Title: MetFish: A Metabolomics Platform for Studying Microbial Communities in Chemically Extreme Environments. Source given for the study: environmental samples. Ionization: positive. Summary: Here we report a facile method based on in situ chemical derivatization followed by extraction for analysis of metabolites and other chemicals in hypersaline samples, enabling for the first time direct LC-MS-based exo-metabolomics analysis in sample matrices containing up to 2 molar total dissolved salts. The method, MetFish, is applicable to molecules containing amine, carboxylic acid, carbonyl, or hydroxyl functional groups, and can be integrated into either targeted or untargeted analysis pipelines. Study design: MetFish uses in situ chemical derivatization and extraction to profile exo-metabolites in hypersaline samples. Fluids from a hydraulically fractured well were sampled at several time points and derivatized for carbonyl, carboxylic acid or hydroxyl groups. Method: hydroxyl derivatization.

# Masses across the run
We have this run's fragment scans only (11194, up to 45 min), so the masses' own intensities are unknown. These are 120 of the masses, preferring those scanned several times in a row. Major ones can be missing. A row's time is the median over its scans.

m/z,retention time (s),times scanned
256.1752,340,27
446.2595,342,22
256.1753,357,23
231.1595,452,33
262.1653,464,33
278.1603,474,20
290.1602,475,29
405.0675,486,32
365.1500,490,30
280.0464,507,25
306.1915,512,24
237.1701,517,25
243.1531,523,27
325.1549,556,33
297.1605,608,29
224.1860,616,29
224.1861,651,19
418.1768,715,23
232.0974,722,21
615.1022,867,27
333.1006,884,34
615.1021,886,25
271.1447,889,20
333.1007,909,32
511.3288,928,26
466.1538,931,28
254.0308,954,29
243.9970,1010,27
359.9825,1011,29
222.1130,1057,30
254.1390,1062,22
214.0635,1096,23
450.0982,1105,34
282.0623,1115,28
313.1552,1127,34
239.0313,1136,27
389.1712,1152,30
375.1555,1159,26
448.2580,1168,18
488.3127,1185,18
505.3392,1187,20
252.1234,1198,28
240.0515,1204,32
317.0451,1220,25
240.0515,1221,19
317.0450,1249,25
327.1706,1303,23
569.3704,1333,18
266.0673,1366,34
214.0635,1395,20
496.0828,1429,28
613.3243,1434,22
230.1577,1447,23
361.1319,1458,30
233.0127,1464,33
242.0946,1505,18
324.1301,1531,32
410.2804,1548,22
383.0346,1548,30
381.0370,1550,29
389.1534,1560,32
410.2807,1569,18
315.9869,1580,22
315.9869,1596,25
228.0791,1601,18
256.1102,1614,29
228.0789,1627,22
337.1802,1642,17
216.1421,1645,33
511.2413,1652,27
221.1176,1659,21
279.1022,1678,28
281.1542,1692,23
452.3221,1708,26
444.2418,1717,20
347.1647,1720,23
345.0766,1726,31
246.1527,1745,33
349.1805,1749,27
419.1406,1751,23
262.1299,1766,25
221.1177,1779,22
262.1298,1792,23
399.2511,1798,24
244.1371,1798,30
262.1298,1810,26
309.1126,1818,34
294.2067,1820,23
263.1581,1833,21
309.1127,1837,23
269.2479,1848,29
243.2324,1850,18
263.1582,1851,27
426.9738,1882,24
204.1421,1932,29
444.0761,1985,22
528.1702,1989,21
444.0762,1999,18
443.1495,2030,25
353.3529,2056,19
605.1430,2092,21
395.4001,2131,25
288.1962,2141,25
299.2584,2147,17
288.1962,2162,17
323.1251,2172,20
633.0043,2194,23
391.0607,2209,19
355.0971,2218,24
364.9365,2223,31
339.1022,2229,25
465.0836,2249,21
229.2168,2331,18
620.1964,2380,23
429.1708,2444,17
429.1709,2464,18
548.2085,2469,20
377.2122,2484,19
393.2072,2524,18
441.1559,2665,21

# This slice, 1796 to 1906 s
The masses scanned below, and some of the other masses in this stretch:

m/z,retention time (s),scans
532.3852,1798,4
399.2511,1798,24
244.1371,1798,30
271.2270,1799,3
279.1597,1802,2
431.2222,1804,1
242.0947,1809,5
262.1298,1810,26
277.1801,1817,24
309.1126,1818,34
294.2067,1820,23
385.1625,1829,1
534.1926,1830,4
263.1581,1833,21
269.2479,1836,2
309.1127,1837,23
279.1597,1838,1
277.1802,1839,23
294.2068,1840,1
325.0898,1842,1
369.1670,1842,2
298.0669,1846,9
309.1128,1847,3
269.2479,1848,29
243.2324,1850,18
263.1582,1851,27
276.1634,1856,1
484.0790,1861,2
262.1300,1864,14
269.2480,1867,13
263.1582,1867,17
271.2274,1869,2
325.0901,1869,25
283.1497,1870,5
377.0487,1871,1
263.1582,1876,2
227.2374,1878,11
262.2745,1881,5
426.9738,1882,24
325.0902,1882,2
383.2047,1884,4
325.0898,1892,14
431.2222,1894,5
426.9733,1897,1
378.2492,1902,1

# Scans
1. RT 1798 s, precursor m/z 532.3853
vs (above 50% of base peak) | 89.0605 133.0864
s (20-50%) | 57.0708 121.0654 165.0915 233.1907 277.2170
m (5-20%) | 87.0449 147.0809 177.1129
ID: Tentatively CC(C)(C)CC(C)(C)c1ccc(OCCOCCOCCOCCOCCOCCOCCO)cc1 or a related isomer (C28H50O8, [M+NH4]+).
Candidates for C28H50O8 [M+NH4]+, with the chance of each: CC(C)(C)CC(C)(C)c1ccc(OCCOCCOCCOCCOCCOCCOCCO)cc1, p=46% | none of these, p=54%
Assigned peaks: 57.0708: C4H9+ | 87.0449: C4H7O2+ | 121.0654: C8H9O+ | 147.0809: C10H11O+ | 165.0915: C10H13O2+ | 233.1907: C16H25O+ | 277.2170: C18H29O2+

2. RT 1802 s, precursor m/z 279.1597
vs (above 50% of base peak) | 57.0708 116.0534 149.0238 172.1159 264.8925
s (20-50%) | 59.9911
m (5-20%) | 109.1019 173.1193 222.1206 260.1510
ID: Likely formula C16H22O4 ([M+H]+, ion C16H23O4+). Much of the strong signal is not assigned to this ion.

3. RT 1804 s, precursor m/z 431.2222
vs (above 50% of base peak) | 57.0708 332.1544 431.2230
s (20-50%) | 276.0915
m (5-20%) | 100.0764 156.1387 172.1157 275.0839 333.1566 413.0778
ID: Fragments with one fitting formula: 100.0764 C5H10NO+, 57.0708 C4H9+. Candidate ion formulas, none certain: C20H35N2O6S+ 0.35. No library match.

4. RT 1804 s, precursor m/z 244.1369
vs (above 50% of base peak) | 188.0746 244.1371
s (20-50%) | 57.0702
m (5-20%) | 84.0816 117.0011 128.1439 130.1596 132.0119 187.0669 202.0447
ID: The ion is C12H22NO2S+.
Assigned peaks: 57.0702: C4H9+ (C8H13NO2S lost) | 84.0816: C5H10N+ (C7H12O2S lost) | 117.0011: C4H5O2S+ (C8H17N lost) | 128.1439: C8H18N+ (C4H4O2S lost) | 130.1596: C8H20N+ (C4H2O2S lost) | 132.0119: C4H6NO2S+ (C8H16 lost) | 188.0746: C8H14NO2S+ (C4H8 lost) | 244.1371: precursor

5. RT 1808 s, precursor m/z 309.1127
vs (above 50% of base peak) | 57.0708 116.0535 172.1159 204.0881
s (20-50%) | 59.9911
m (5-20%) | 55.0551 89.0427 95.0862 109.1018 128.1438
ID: Best ion formula, uncertain: C12H25N2OS3+.
Assigned peaks: 55.0551: C4H7+ | 57.0708: C4H9+ | 59.9911: CH2NS+ | 89.0427: C4H9S+ | 95.0862: C7H11+ | 109.1018: C8H13+ | 116.0535: C5H10NS+ (C7H15NOS2 lost) | 128.1438: C8H18N+ (C4H7NOS3 lost) | 172.1159: C9H18NS+ (C3H7NOS2 lost) | 204.0881: C9H18NS2+ (C3H7NOS lost)

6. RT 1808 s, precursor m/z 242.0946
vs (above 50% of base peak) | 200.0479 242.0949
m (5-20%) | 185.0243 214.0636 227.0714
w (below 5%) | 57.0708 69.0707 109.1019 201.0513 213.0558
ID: Precursor loses C2H4 to 214.0636, C3H6 to 200.0479. Candidate ion formulas, none certain: C12H17ClNO2+ 0.59. If right, neutral C12H16ClNO2, [M+H]+. If C12H17ClNO2+: peaks explained: 214.0636 C10H13ClNO2+, 200.0479 C9H11ClNO2+, 109.1019 C8H13+, 69.0707 C5H9+, 57.0708 C4H9+. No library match.

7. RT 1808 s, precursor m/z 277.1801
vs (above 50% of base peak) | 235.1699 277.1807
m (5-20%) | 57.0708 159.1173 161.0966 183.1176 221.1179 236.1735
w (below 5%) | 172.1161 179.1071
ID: The ion is C17H25O3+.
Assigned peaks: 57.0708: C4H9+ | 159.1173: C12H15+ (C5H10O3 lost) | 161.0966: C11H13O+ (C6H12O2 lost) | 179.1071: C11H15O2+ (C6H10O lost) | 183.1176: C14H15+ | 221.1179: C13H17O3+ (C4H8 lost) | 235.1699: C15H23O2+ (C2H2O lost) | 277.1807: precursor

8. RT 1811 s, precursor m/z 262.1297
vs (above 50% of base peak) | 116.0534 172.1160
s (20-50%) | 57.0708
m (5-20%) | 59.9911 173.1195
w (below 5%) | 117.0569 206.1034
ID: Likely formula C12H23NOS2 ([M+H]+, ion C12H24NOS2+).
Candidates for C12H23NOS2 [M+H]+, with the chance of each: CCCCN(CCCC)C(=S)SCC(C)=O (in silico), p=15% | CCCCN(CCCC)C(=S)SCC1CO1 (in silico), p=3% | none of these, p=82%
Assigned peaks: 57.0708: C4H9+ | 59.9911: CH2NS+ | 116.0534: C5H10NS+ (C7H14OS lost) | 172.1160: C9H18NS+ (C3H6OS lost)

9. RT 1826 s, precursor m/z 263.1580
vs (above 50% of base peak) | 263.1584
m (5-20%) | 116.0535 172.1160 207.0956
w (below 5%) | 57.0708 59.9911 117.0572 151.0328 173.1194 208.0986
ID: The ion is C15H23N2S+. This scan alone may not settle the call.
Assigned peaks: 57.0708: C4H9+ | 59.9911: CH2NS+ | 116.0535: C5H10NS+ (C10H13N lost) | 151.0328: C7H7N2S+ (C8H16 lost) | 172.1160: C9H18NS+ (C6H5N lost) | 207.0956: C11H15N2S+ (C4H8 lost) | 263.1584: precursor

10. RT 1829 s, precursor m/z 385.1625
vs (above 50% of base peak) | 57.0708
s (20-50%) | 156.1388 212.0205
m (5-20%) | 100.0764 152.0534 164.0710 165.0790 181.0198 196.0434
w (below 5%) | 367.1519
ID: Best ion formula, uncertain: C18H29N2O3S2+.
Assigned peaks: 57.0708: C4H9+ | 100.0764: C5H10NO+ | 152.0534: C8H10NS+ | 156.1388: C9H18NO+ | 164.0710: C9H10NO2+ | 165.0790: C9H11NO2+• | 181.0198: C8H7NO2S+• | 196.0434: C9H10NO2S+ (C9H19NOS lost) | 212.0205: C9H10NOS2+ (C9H19NO2 lost)

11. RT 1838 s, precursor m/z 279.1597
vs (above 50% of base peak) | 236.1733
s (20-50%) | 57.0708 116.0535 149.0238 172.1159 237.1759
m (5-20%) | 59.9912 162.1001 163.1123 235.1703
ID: Best ion formula, uncertain: C16H23O4+. Much of the strong signal is not assigned to this ion.

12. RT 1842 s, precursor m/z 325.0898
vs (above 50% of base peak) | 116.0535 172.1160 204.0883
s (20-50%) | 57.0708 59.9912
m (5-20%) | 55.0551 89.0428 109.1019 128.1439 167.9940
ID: Fragments with one fitting formula: 109.1019 C8H13+, 55.0551 C4H7+. Candidate ion formulas, none certain: C11H21N2O5S2+ 0.08. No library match.

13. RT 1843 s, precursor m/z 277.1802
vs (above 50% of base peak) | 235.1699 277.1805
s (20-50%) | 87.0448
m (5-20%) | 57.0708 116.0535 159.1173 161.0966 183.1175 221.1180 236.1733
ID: Likely formula C17H24O3 ([M+H]+, ion C17H25O3+).
Candidates for C17H24O3 [M+H]+, with the chance of each: (2,6-ditert-butyl-4-formylphenyl) acetate, CC(=O)Oc1c(C(C)(C)C)cc(C=O)cc1C(C)(C)C, p=5% | (3,6-ditert-butyl-2-formylphenyl) acetate, CC(=O)Oc1c(C(C)(C)C)ccc(C(C)(C)C)c1C=O, p=4% | C=C1C(C2C(CCC(C)=O)C2(C)C)=CCC1OC(C)=O, p=4% | none of these, p=87%
Assigned peaks: 57.0708: C4H9+ | 87.0448: C4H7O2+ (C13H18O lost) | 159.1173: C12H15+ (C5H10O3 lost) | 161.0966: C11H13O+ (C6H12O2 lost) | 183.1175: C14H15+ | 221.1180: C13H17O3+ (C4H8 lost) | 235.1699: C15H23O2+ (C2H2O lost) | 277.1805: precursor

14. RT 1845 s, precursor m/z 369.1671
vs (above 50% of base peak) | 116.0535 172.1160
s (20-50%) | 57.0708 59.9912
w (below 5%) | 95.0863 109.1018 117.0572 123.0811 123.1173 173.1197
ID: Candidate ion formulas, none certain: C18H29N2O2S2+ 0.81. If right, neutral C18H28N2O2S2, [M+H]+. If C18H29N2O2S2+: fragments: 172.1160 C9H18NS+, 116.0535 C5H10NS+, 59.9912 CH2NS+, 57.0708 C4H9+. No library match.

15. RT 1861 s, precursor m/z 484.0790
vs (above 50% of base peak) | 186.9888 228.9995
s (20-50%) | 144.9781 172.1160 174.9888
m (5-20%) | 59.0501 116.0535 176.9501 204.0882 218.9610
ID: Fragments with one fitting formula: 59.0501 C3H7O+. No formula scored well. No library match.

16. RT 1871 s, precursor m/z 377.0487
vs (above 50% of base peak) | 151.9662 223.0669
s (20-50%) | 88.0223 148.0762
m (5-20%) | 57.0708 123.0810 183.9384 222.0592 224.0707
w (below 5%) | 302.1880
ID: Fragments with one fitting formula: 123.0810 C8H11O+, 57.0708 C4H9+. Candidate ion formulas, none certain: C13H17N2O7S2+ 0.10. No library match.

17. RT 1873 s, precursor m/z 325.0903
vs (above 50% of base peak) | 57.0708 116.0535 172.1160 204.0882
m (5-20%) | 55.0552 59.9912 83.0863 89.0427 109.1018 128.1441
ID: Fragments with one fitting formula: 109.1018 C8H13+, 83.0863 C6H11+. No formula scored well. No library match.

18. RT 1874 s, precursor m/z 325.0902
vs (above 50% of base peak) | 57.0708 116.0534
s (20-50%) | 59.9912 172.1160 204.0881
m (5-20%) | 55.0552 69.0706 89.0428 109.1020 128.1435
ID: Fragments with one fitting formula: 109.1020 C8H13+, 69.0706 C5H9+. No formula scored well. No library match.

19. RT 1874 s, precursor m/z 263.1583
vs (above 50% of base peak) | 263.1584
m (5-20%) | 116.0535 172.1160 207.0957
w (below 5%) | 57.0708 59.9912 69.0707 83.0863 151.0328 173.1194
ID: The ion is C15H23N2S+. This scan alone may not settle the call.
Assigned peaks: 57.0708: C4H9+ | 59.9912: CH2NS+ | 69.0707: C5H9+ (C10H14N2S lost) | 83.0863: C6H11+ (C9H12N2S lost) | 116.0535: C5H10NS+ (C10H13N lost) | 151.0328: C7H7N2S+ (C8H16 lost) | 172.1160: C9H18NS+ (C6H5N lost) | 207.0957: C11H15N2S+ (C4H8 lost) | 263.1584: precursor

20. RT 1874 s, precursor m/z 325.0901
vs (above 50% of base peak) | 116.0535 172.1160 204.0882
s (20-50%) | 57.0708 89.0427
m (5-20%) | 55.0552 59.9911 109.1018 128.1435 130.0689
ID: Fragments with one fitting formula: 109.1018 C8H13+. No formula scored well. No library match.

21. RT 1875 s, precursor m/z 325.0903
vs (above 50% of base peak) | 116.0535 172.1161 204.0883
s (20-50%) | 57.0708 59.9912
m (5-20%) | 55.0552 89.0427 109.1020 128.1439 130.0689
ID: Fragments with one fitting formula: 109.1020 C8H13+. No formula scored well. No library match.

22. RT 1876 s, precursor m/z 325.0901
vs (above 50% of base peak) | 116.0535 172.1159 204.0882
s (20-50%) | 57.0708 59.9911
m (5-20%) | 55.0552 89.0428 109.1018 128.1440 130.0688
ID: Fragments with one fitting formula: 109.1018 C8H13+. No formula scored well. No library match.

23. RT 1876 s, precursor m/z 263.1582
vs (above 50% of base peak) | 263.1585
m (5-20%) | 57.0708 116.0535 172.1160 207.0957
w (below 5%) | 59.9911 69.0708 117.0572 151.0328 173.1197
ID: The ion is C15H23N2S+. This scan alone may not settle the call.
Assigned peaks: 57.0708: C4H9+ | 59.9911: CH2NS+ | 69.0708: C5H9+ (C10H14N2S lost) | 116.0535: C5H10NS+ (C10H13N lost) | 151.0328: C7H7N2S+ (C8H16 lost) | 172.1160: C9H18NS+ (C6H5N lost) | 207.0957: C11H15N2S+ (C4H8 lost) | 263.1585: precursor

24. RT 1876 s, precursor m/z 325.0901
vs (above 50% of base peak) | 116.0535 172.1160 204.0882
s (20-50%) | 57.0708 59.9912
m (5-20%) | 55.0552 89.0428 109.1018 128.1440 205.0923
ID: Fragments with one fitting formula: 109.1018 C8H13+. No formula scored well. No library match.

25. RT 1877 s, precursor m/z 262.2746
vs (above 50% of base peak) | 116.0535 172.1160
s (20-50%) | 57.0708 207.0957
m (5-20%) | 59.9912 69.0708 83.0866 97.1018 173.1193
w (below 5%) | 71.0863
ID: No formula scored well. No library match.

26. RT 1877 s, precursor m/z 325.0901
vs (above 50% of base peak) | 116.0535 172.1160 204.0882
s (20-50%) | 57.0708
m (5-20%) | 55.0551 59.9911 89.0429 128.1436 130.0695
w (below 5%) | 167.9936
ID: Fragments with one fitting formula: 57.0708 C4H9+, 55.0551 C4H7+. No formula scored well. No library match.

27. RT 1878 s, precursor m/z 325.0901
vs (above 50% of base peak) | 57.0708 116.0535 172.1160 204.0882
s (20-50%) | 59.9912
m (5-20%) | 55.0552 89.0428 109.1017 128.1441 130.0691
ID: Fragments with one fitting formula: 109.1017 C8H13+, 57.0708 C4H9+. No formula scored well. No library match.

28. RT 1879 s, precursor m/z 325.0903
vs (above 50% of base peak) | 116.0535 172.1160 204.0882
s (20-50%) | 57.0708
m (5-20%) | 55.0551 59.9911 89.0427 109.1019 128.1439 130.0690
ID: Fragments with one fitting formula: 109.1019 C8H13+, 57.0708 C4H9+, 55.0551 C4H7+. No formula scored well. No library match.

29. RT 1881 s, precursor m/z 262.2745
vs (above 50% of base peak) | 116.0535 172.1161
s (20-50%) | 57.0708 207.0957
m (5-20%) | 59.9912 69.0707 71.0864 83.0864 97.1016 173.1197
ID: Fragments with one fitting formula: 57.0708 C4H9+. No formula scored well. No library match.

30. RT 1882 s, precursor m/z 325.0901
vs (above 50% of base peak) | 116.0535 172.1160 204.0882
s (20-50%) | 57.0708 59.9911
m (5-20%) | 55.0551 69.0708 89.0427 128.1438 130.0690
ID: Fragments with one fitting formula: 69.0708 C5H9+, 55.0551 C4H7+. No formula scored well. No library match.

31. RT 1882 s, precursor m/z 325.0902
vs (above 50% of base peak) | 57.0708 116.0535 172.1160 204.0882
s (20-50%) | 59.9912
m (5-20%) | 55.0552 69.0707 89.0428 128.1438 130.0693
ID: Fragments with one fitting formula: 69.0707 C5H9+. No formula scored well. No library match.

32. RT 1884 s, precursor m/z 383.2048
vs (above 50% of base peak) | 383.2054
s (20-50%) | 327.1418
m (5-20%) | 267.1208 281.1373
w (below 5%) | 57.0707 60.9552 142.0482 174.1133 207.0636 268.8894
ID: The ion is C18H32NaO7+.

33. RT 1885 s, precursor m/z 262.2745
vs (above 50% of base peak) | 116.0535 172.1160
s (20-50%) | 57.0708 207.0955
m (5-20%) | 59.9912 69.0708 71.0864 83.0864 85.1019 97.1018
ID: No formula scored well. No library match.

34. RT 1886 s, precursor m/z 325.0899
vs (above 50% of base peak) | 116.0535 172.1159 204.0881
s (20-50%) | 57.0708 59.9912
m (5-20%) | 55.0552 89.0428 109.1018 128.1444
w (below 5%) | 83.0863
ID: Fragments with one fitting formula: 109.1018 C8H13+, 57.0708 C4H9+. No formula scored well. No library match.

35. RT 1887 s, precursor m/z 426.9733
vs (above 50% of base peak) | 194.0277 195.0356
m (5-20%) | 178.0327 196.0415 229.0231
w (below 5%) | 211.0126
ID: Candidate ion formulas, none certain: C16H14BrCl2N4O+ 0.15. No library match.

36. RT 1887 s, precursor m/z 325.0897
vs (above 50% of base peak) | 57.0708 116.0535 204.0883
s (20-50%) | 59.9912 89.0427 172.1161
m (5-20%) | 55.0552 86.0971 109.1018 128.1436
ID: Fragments with one fitting formula: 109.1018 C8H13+, 86.0971 C5H12N+. No formula scored well. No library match.

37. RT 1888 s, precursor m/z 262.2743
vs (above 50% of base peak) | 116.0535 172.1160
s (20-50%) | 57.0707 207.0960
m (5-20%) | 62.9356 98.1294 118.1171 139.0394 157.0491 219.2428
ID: Fragments with one fitting formula: 57.0707 C4H9+. No formula scored well. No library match.

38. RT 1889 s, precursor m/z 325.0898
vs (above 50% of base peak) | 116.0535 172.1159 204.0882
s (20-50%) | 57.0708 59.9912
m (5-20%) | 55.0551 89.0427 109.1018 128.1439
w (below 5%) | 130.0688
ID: Fragments with one fitting formula: 109.1018 C8H13+, 57.0708 C4H9+, 55.0551 C4H7+. Candidate ion formulas, none certain: C11H21N2O5S2+ 0.09. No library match.

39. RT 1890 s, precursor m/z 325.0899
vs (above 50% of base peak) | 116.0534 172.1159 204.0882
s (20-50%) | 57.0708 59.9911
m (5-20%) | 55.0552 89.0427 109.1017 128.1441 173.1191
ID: Fragments with one fitting formula: 109.1017 C8H13+. No formula scored well. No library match.

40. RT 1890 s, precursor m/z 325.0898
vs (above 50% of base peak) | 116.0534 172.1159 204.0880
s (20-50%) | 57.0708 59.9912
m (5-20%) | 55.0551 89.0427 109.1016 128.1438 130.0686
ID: Fragments with one fitting formula: 109.1016 C8H13+, 57.0708 C4H9+, 55.0551 C4H7+. Candidate ion formulas, none certain: C11H21N2O5S2+ 0.10. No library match.

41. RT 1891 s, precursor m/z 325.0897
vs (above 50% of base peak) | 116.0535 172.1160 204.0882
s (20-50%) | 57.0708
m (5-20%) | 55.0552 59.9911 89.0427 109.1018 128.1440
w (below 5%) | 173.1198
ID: Fragments with one fitting formula: 109.1018 C8H13+. No formula scored well. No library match.

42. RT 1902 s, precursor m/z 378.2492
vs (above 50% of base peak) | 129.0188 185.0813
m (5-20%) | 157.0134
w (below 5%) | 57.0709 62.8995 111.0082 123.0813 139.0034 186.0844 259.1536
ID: C18H32O7, seen as [M+NH4]+. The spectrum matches Tributyl citrate, CCCCOC(=O)CC(O)(CC(=O)OCCCC)C(=O)OCCCC (MSI level 2).
Assigned peaks: 57.0709: C4H9+ (*CCCC) | 111.0082: C5H3O3+ | 129.0188: C5H5O4+ | 157.0134: C6H5O5+ | 185.0813: C9H13O4+

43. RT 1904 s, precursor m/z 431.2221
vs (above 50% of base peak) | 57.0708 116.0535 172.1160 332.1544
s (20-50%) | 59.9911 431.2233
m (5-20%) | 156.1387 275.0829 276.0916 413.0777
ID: Fragments with one fitting formula: 57.0708 C4H9+. Candidate ion formulas, none certain: C20H35N2O6S+ 0.44. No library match.

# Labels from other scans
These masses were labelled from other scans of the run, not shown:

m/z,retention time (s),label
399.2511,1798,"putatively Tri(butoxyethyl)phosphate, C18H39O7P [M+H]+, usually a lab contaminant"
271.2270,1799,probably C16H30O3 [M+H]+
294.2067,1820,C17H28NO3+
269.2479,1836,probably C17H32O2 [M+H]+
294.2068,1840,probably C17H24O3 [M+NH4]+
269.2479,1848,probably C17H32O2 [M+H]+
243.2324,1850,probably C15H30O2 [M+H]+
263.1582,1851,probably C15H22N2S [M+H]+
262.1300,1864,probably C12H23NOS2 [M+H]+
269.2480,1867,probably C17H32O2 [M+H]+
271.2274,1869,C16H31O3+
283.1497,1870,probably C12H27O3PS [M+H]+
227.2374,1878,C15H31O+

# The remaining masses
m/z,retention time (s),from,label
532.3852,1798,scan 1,"tentatively CC(C)(C)CC(C)(C)c1ccc(OCCOCCOCCOCCOCCOCCOCCO)cc1 or an isomer, C28H50O8 [M+NH4]+, usually a lab contaminant"
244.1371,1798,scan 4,C12H22NO2S+
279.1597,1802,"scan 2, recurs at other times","probably C16H22O4 [M+H]+ (the spectrum may be mixed) (perhaps background, or a peak's tail)"
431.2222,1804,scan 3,no label
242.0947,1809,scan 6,no label
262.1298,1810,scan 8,probably C12H23NOS2 [M+H]+
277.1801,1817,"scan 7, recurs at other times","C17H25O3+ (perhaps background, or a peak's tail)"
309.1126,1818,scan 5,tentatively C12H25N2OS3+
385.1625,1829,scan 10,tentatively C18H29N2O3S2+
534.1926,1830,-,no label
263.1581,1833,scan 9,probably C15H23N2S+
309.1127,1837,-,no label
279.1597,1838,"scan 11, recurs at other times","tentatively C16H23O4+ (the spectrum may be mixed) (perhaps background, or a peak's tail)"
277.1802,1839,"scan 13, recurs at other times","probably C17H24O3 [M+H]+ (perhaps background, or a peak's tail)"
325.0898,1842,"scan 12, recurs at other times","no label (perhaps background, or a peak's tail)"
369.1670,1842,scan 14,no label
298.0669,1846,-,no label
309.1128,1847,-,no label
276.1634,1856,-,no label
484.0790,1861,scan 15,no label
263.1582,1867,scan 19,probably C15H23N2S+
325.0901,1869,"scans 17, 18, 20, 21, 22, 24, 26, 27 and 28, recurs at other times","no label (perhaps background, or a peak's tail)"
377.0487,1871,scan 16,no label
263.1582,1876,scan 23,probably C15H23N2S+
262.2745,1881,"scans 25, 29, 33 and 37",no label
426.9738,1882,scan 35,no label
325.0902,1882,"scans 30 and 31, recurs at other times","no label (perhaps background, or a peak's tail)"
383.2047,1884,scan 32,probably C18H32NaO7+
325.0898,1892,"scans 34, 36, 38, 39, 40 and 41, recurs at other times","no label (perhaps background, or a peak's tail)"
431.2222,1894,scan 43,no label
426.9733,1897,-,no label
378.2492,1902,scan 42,"putatively Tributyl citrate, C18H32O7 [M+NH4]+, usually a lab contaminant"